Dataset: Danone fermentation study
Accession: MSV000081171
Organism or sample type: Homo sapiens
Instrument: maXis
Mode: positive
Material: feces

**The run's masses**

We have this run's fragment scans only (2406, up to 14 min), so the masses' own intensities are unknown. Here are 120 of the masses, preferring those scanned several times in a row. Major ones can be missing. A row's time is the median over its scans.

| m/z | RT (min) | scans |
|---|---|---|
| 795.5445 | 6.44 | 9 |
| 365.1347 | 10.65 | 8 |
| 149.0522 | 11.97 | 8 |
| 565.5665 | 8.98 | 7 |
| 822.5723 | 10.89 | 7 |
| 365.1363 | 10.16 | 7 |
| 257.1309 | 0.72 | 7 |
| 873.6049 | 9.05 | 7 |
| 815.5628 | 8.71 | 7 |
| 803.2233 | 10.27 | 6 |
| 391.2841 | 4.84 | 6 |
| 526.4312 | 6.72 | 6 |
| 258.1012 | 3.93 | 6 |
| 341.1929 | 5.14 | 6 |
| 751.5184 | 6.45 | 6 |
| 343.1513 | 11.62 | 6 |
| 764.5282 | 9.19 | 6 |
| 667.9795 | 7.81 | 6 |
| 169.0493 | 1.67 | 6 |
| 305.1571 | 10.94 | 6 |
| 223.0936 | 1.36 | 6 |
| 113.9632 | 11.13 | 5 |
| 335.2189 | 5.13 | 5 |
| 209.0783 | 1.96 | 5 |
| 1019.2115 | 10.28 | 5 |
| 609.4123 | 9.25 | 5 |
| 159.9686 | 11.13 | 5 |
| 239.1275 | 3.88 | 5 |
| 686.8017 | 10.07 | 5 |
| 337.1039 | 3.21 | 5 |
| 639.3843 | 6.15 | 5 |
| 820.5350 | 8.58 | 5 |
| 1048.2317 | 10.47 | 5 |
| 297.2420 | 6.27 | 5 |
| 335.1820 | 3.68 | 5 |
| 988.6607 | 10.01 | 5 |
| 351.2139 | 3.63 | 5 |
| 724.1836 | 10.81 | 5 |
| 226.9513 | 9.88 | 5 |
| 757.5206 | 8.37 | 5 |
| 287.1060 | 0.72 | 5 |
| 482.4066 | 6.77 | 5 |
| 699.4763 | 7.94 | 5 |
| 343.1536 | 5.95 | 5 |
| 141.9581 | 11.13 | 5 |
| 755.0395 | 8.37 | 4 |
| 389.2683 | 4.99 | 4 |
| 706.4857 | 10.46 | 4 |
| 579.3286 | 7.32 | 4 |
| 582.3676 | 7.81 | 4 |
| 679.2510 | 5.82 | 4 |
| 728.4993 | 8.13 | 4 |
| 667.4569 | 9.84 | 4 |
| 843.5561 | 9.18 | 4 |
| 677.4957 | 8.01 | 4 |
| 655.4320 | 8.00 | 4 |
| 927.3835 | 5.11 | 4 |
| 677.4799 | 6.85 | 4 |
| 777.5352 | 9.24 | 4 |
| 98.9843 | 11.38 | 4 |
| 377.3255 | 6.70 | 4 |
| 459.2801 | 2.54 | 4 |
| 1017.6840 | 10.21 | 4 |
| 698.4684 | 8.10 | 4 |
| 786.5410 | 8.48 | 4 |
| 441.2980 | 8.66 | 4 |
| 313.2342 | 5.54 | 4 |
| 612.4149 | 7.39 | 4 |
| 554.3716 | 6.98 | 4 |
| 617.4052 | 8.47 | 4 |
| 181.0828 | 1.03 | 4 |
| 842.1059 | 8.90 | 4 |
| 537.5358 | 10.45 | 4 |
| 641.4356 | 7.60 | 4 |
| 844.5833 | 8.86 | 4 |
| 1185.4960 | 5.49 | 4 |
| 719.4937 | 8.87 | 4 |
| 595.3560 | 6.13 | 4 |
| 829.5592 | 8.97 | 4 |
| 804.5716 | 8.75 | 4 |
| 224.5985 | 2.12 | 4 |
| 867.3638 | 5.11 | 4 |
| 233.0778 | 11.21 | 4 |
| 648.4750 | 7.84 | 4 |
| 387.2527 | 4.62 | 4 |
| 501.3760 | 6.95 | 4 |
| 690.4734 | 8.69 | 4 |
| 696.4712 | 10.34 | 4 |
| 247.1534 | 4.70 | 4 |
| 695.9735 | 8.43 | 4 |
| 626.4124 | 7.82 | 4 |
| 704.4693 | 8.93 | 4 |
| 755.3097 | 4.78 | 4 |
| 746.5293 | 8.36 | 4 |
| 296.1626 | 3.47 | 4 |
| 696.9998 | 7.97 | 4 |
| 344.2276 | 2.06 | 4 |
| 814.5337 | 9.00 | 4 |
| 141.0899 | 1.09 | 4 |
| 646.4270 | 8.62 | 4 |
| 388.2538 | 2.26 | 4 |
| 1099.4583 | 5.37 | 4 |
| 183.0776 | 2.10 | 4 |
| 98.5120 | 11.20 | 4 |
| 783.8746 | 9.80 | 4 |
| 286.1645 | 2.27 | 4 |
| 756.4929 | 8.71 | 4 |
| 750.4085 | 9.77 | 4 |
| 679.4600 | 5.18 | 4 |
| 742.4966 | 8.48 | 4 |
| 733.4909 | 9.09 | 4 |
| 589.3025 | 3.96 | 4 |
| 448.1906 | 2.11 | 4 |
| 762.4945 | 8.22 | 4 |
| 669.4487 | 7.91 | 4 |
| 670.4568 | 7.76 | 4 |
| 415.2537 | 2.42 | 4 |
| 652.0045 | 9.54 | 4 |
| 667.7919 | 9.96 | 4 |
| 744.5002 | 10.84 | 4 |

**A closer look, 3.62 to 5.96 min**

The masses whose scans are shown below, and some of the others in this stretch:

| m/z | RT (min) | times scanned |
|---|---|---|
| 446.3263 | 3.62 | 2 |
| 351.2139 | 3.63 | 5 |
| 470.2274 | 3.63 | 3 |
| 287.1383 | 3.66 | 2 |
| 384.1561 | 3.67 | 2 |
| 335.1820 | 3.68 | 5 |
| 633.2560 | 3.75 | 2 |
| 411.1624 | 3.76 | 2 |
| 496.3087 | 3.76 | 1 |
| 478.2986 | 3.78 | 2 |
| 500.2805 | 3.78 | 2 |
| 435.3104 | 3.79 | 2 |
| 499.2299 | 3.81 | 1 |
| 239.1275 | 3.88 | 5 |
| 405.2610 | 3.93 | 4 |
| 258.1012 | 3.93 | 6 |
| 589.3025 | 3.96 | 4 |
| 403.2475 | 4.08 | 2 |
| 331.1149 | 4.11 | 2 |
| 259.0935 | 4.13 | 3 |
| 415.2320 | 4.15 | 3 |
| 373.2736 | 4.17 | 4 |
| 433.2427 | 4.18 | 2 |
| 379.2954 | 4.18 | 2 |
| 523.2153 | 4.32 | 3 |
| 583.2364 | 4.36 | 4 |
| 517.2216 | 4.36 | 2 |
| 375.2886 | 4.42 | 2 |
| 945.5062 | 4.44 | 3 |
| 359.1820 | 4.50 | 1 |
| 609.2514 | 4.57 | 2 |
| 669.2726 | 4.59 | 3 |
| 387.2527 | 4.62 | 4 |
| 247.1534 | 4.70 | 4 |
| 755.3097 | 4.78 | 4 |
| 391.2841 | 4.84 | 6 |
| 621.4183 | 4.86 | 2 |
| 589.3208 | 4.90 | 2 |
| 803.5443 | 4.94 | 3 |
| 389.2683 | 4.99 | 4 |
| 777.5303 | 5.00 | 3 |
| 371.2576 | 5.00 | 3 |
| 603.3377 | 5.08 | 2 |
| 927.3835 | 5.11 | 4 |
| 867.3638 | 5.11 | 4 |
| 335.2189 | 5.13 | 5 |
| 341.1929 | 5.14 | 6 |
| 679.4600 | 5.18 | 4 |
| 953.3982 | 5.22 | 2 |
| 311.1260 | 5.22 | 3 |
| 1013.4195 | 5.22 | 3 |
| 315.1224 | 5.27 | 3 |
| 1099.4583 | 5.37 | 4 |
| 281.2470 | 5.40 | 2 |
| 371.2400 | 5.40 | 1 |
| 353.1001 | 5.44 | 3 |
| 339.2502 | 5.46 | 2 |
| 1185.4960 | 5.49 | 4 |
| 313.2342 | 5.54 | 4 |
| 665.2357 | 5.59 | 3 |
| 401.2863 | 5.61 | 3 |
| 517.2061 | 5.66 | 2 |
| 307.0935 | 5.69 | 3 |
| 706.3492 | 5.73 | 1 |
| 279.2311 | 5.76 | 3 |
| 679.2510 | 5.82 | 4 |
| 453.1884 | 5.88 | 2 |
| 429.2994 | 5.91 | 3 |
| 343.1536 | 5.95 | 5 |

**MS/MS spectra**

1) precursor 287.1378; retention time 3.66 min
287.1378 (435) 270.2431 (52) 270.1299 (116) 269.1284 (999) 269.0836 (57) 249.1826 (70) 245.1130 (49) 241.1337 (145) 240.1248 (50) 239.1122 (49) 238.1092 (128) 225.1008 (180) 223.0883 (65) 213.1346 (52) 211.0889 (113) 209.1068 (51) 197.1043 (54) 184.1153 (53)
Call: Ion C16H19N2O3+, likely [M+H]+ of C16H18N2O3; structure open.
Annotated peaks:
- 287.1378 C16H19N2O3+ (precursor)
- 269.1284 C16H17N2O2+ (loss of H2O)
- 241.1337 C15H17N2O+ (loss of CH2O2)
- 238.1092 C15H14N2O+•
- 225.1008 C14H13N2O+ (loss of C2H6O2)
- 209.1068 C14H13N2+ (loss of C2H6O3)
Possible structures for C16H18N2O3 [M+H]+ (probability):
- Pilosine, Cn1cncc1CC1COC(=O)C1C(O)c1ccccc1 0.25
- Epiisopiloturine, Cn1cnc(CC2COC(=O)C2C(O)c2ccccc2)c1 0.04
- none of these 0.71

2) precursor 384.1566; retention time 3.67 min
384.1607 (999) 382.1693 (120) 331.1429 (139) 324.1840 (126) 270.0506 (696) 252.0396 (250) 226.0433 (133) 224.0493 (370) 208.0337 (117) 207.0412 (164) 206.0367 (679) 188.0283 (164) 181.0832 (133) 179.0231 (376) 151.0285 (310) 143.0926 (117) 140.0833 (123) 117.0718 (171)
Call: Formula: undetermined. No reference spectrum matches.

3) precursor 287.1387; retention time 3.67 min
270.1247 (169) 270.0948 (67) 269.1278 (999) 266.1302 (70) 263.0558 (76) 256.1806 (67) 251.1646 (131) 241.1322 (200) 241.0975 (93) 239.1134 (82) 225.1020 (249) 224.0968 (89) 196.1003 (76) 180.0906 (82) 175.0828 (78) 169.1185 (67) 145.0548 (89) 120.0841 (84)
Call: Ion C16H19N2O3+, likely [M+H]+ of C16H18N2O3; structure open.
Annotated peaks:
- 269.1278 C16H17N2O2+ (loss of H2O)
- 241.1322 C15H17N2O+ (loss of CH2O2)
- 225.1020 C14H13N2O+ (loss of C2H6O2)
Possible structures for C16H18N2O3 [M+H]+ (probability):
- Pilosine, Cn1cncc1CC1COC(=O)C1C(O)c1ccccc1 0.21
- Epiisopiloturine, Cn1cnc(CC2COC(=O)C2C(O)c2ccccc2)c1 0.06
- none of these 0.73

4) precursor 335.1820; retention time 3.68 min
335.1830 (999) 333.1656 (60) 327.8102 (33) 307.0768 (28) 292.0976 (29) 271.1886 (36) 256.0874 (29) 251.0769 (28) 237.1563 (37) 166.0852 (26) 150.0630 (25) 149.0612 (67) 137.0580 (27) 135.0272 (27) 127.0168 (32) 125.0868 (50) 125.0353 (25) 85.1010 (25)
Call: Tentative composition C17H28NaO5+. Another ion of the same compound would help confirm this.

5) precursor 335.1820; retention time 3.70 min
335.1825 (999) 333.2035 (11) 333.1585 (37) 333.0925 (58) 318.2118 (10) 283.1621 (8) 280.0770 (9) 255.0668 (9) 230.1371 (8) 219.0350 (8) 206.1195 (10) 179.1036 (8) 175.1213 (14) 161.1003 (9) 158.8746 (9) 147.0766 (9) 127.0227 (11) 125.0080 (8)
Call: Tentative composition C17H28NaO5+. Another ion of the same compound would help confirm this.

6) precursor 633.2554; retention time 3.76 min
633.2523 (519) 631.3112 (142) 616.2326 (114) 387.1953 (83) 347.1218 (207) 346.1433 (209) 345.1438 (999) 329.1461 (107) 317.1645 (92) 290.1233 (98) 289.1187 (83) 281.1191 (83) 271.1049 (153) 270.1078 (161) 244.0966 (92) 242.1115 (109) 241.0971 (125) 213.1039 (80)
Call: Formula candidates: C33H37N4O9+ 0.29. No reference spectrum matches.

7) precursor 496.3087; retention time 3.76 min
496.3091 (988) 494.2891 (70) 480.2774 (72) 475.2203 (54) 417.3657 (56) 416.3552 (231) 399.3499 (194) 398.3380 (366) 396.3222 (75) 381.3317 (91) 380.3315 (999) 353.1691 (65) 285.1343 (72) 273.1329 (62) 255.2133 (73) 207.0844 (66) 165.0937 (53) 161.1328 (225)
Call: The ion is C27H46NO5S+.
Annotated peaks:
- 496.3091 C27H46NO5S+ (precursor)
- 480.2774 C26H42NO5S+ (loss of CH4)
- 399.3499 C27H45NO+•
- 380.3315 C24H46NS+ (loss of C3O5)
- 255.2133 C16H31S+
- 165.0937 C7H17O2S+
- 161.1328 C12H17+
Possible structures for C27H45NO5S [M+H]+ (probability):
- CC(C)CCCC(C)C1CCC2C3CC(=NO)C4=CC(OS(=O)(=O)O)CCC4(C)C3CCC12C 0.14
- none of these 0.86

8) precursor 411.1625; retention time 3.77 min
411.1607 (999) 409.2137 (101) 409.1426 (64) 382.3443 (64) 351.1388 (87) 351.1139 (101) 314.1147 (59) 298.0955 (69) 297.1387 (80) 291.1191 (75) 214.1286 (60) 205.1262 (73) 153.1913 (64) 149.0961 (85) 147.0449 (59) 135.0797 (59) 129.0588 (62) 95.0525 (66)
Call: Tentative composition C18H28NaO9+. A better scan would help confirm this.

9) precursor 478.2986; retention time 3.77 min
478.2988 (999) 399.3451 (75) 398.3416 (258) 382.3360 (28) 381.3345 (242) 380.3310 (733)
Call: Tentative composition C27H44NO4S+.
Annotated peaks:
- 478.2988 C27H44NO4S+ (precursor)
- 398.3416 C27H44NO+ (loss of SO3)
- 380.3310 C27H42N+ (loss of H2O4S)

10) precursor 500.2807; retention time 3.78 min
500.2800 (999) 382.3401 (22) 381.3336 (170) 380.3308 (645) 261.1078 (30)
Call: Tentative composition C27H43NNaO4S+.

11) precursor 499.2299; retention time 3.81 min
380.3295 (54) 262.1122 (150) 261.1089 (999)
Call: The ion is C26H36NaO8+.
Annotated peaks:
- 261.1089 C13H18NaO4+

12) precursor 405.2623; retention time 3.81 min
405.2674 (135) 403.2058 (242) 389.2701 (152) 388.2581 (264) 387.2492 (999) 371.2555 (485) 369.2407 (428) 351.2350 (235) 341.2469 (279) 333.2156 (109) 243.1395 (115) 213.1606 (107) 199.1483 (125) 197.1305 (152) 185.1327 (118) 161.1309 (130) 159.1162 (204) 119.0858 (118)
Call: Ion C24H37O5+, likely [M+H]+ of C24H36O5; structure open.

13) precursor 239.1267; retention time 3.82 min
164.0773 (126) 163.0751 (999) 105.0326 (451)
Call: Ion C13H19O4+, likely [M+H]+ of C13H18O4; structure open.
Annotated peaks:
- 163.0751 C10H11O2+ (loss of C3H8O2)
- 105.0326 C7H5O+ (loss of C6H14O3)

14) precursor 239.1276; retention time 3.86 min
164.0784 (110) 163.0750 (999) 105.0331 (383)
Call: Ion C13H19O4+, likely [M+H]+ of C13H18O4; structure open. Class: Benzene and substituted derivatives.
Annotated peaks:
- 163.0750 C10H11O2+ (loss of C3H8O2)
- 105.0331 C7H5O+ (loss of C6H14O3)

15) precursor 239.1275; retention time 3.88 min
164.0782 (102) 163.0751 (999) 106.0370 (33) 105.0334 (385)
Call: Ion C13H19O4+, likely [M+H]+ of C13H18O4; structure open.
Annotated peaks:
- 163.0751 C10H11O2+ (loss of C3H8O2)
- 105.0334 C7H5O+ (loss of C6H14O3)

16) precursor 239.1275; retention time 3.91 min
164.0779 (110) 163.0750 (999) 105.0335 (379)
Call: Ion C13H19O4+, likely [M+H]+ of C13H18O4; structure open. Class: Benzene and substituted derivatives.
Annotated peaks:
- 163.0750 C10H11O2+ (loss of C3H8O2)
- 105.0335 C7H5O+ (loss of C6H14O3)

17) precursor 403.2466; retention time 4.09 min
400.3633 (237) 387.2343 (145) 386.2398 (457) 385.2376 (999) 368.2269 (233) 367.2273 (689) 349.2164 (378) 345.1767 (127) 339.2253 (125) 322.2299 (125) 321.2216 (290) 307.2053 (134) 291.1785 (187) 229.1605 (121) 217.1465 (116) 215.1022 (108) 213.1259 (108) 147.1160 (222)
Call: Ion C24H35O5+, likely [M+H]+ of C24H34O5; structure open.

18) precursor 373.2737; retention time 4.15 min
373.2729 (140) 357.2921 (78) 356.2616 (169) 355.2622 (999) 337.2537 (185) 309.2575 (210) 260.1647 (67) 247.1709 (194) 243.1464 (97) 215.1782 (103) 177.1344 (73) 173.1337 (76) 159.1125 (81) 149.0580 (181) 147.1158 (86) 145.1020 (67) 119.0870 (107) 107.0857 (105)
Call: The ion is C24H37O3+.
Annotated peaks:
- 373.2729 C24H37O3+ (precursor)
- 355.2622 C24H35O2+ (loss of H2O)
- 309.2575 C23H33+ (loss of CH2O2 + H2O)
- 215.1782 C16H23+ (loss of C8H14O3)
- 147.1158 C11H15+
- 107.0857 C8H11+

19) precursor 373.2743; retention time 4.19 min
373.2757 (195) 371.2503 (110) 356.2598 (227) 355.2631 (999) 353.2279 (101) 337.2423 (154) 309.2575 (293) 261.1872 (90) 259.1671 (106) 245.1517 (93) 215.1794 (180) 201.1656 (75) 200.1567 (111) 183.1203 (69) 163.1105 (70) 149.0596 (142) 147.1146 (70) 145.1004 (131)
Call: The ion is C24H37O3+.
Annotated peaks:
- 373.2757 C24H37O3+ (precursor)
- 355.2631 C24H35O2+ (loss of H2O)
- 309.2575 C23H33+ (loss of CH2O2 + H2O)
- 259.1671 C17H23O2+ (loss of C7H14O)
- 245.1517 C16H21O2+ (loss of C8H16O)
- 215.1794 C16H23+ (loss of C8H14O3)
- 163.1105 C11H15O+
- 149.0596 C9H9O2+
- 145.1004 C11H13+

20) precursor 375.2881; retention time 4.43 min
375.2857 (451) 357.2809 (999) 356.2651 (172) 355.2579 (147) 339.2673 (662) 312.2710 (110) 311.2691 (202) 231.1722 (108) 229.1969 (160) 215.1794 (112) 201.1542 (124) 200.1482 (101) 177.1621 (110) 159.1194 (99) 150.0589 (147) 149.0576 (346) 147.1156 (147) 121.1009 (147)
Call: The ion is C24H39O3+.

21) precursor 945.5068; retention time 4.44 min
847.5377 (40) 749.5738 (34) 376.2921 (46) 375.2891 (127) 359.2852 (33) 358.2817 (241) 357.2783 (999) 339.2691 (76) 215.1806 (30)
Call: The ion is C48H81O14S2+.
Annotated peaks:
- 375.2891 C24H39O3+
- 357.2783 C24H37O2+
- 339.2691 C21H39OS+
Possible structures for C24H40O7S [2M+H]+ (probability):
- Ursodeoxycholic acid 3-sulfate, CC(CCC(=O)O)C1CCC2C3C(O)CC4CC(OS(=O)(=O)O)CCC4(C)C3CCC12C 0.13
- CC(CCC(=O)O)C1CCC2C3CCC4CC(OS(=O)(=O)O)CCC4(C)C3CC(O)C12C 0.12
- deoxycholic acid 12-sulfate, CC(CCC(=O)O)C1CCC2C3CCC4CC(O)CCC4(C)C3CC(OS(=O)(=O)O)C12C 0.06
- Chenodeoxycholic acid sulfate, CC(CCC(=O)O)C1CCC2C3C(OS(=O)(=O)O)CC4CC(O)CCC4(C)C3CCC12C 0.04
- none of these 0.65

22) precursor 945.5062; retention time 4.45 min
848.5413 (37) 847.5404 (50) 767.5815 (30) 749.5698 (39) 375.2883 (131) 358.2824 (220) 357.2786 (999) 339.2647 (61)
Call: The ion is C48H81O14S2+. Class: Steroids and steroid derivatives.
Annotated peaks:
- 375.2883 C24H39O3+
- 357.2786 C24H37O2+
Possible structures for C24H40O7S [2M+H]+ (probability):
- Ursodeoxycholic acid 3-sulfate, CC(CCC(=O)O)C1CCC2C3C(O)CC4CC(OS(=O)(=O)O)CCC4(C)C3CCC12C 0.13
- CC(CCC(=O)O)C1CCC2C3CCC4CC(OS(=O)(=O)O)CCC4(C)C3CC(O)C12C 0.12
- deoxycholic acid 12-sulfate, CC(CCC(=O)O)C1CCC2C3CCC4CC(O)CCC4(C)C3CC(OS(=O)(=O)O)C12C 0.06
- Chenodeoxycholic acid sulfate, CC(CCC(=O)O)C1CCC2C3C(OS(=O)(=O)O)CC4CC(O)CCC4(C)C3CCC12C 0.04
- none of these 0.65

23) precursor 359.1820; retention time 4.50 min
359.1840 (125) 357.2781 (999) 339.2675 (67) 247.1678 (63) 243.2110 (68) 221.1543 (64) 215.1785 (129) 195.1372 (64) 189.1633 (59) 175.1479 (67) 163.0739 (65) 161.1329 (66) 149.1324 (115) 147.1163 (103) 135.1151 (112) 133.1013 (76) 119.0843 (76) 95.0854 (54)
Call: Tentative composition C16H27N2O7+. This spectrum alone may not be enough to confirm it. Much of the strong signal is not assigned to this ion.

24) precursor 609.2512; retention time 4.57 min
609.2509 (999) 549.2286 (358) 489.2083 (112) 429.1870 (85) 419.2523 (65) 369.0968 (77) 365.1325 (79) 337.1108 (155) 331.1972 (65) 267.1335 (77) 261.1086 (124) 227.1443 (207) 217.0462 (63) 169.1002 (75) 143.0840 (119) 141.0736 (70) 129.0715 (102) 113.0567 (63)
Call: The ion is C28H42NaO13+.
Annotated peaks:
- 609.2509 C28H42NaO13+ (precursor)
- 549.2286 C26H38NaO11+ (loss of C2H4O2)
- 429.1870 C22H30NaO7+ (loss of C6H12O6)
- 419.2523 C26H36NaO3+ (loss of C2H6O10)
- 267.1335 C16H20NaO2+
- 261.1086 C13H18NaO4+
- 217.0462 C10H10NaO4+
- 169.1002 C13H13+
- 143.0840 C11H11+
- 113.0567 C4H10NaO2+
Possible structures for C28H42O13 [M+Na]+ (probability):
- Taxumairol O, CC(=O)OC1CC2(O)C(O)C3C(O)(CO)C(O)CC(OC(C)=O)C3(C)C(OC(C)=O)C(OC(C)=O)C(=C1C)C2(C)C 0.15
- none of these 0.85

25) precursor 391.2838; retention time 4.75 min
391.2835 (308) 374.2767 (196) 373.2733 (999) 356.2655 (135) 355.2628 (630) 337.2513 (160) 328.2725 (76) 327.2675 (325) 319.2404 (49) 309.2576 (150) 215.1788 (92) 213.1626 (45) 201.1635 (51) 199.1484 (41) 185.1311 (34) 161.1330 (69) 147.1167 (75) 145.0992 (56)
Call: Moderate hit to 12-Ketolithocholic acid, C(=O)(O)CCC(C)C1CCC2C3CCC4CC(O)CCC4(C)C3CC(=O)C12C; C24H38O4 as [M+H]+. The formula is firmer than the structure.
Annotated peaks:
- 391.2835 C24H39O4+ (precursor)
- 373.2733 C24H37O3+ (loss of H2O)
- 355.2628 C24H35O2+ (loss of 2 H2O)
- 337.2513 C24H33O+ (loss of 3 H2O)
- 327.2675 C23H35O+ (loss of CH2O2 + H2O)
- 319.2404 C24H31+
- 309.2576 C23H33+
- 215.1788 C16H23+ (loss of C8H16O4)
- 213.1626 C16H21+ (loss of C8H18O4)
- 201.1635 C15H21+ (loss of C9H18O4)
- 185.1311 C14H17+
- 147.1167 C11H15+

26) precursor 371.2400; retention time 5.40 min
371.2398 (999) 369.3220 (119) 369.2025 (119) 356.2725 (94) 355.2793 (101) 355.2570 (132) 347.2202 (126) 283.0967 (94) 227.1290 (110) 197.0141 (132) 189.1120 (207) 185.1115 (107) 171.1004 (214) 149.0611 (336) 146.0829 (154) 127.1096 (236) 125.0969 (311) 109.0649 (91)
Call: By mass alone: 109.0649 C7H9O+. Formula: undetermined. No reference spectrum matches.

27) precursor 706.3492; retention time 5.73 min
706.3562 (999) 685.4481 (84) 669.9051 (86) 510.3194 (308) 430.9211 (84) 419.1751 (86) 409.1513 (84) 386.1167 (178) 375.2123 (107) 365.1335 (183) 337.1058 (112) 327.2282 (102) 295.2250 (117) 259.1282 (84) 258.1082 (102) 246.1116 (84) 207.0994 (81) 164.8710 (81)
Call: Formula: undetermined. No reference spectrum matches.

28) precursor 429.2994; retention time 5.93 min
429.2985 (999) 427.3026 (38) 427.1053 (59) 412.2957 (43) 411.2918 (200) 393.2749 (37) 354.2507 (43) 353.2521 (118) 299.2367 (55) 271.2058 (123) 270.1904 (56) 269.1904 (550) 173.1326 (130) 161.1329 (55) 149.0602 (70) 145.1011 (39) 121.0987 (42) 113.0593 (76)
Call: Tentative composition C27H41O4+. A better scan would help confirm this.

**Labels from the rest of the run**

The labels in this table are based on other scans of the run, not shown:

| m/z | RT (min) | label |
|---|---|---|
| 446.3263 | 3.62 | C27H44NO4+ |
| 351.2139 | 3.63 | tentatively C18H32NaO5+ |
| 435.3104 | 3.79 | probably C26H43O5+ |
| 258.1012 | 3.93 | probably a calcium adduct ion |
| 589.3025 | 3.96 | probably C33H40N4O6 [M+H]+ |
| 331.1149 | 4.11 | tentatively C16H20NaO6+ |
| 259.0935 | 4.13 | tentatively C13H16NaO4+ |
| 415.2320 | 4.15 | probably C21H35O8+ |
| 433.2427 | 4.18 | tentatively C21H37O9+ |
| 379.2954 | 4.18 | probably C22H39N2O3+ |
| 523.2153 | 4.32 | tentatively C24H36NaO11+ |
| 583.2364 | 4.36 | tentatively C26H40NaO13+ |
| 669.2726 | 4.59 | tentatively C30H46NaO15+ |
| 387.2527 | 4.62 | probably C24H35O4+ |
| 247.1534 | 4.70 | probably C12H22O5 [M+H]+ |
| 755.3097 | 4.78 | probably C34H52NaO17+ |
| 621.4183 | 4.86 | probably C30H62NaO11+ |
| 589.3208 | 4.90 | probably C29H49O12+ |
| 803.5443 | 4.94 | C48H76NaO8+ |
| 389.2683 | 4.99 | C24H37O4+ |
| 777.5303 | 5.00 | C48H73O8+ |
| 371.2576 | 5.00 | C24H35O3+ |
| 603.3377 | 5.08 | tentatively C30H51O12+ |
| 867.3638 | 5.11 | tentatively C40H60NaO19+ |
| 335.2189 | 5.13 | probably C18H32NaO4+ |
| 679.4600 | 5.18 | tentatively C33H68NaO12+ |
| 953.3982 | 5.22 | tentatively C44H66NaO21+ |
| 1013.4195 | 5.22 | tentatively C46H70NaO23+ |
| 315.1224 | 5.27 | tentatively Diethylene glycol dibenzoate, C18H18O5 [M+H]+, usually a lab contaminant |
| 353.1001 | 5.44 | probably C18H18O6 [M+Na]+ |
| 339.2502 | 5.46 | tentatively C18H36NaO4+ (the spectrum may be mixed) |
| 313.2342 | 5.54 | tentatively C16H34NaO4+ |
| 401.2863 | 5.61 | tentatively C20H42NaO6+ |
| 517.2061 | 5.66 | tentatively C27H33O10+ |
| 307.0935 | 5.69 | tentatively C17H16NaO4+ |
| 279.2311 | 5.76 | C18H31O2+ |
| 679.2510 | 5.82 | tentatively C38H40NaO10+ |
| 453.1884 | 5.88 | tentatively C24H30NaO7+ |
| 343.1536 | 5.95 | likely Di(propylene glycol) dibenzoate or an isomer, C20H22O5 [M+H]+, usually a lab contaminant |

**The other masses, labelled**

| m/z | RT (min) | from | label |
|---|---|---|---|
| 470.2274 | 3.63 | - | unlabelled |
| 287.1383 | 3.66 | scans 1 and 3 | probably C16H18N2O3 [M+H]+ |
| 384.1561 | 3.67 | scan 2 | unlabelled |
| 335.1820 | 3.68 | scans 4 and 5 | tentatively C17H28NaO5+ |
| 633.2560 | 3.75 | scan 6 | unlabelled |
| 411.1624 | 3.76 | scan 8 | tentatively C18H28NaO9+ |
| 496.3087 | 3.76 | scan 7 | C27H46NO5S+ |
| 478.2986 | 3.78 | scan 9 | tentatively C27H44NO4S+ |
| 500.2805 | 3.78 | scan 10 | tentatively C27H43NNaO4S+ |
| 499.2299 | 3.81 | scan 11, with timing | probably [2M+Na]+ of the molecule that gives 239.1275 (C13H18O4) |
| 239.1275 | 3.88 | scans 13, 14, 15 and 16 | probably C13H18O4 [M+H]+ |
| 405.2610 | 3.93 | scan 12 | probably C24H36O5 [M+H]+ |
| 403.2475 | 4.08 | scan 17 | probably C24H34O5 [M+H]+ |
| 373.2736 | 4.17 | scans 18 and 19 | C24H37O3+ |
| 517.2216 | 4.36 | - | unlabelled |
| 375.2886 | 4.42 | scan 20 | probably C24H39O3+ |
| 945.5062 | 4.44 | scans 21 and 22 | C48H81O14S2+ |
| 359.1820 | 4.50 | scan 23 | tentatively C16H27N2O7+ (the spectrum may be mixed) |
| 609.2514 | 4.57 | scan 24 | C28H42NaO13+ |
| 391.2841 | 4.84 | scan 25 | tentatively 12-Ketolithocholic acid or an isomer, C24H38O4 [M+H]+ |
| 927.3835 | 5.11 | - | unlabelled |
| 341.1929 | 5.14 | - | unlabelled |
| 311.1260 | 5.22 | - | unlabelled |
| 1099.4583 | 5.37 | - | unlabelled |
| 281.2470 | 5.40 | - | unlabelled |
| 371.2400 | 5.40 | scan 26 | unlabelled |
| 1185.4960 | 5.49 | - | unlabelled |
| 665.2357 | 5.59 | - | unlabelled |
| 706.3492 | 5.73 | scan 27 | unlabelled |
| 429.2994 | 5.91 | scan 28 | tentatively C27H41O4+ |

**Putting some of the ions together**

- At 3.88 min, 2 masses probably come from one molecule, C13H18O4: 239.1275 [M+H]+ and 499.2299 [2M+Na]+.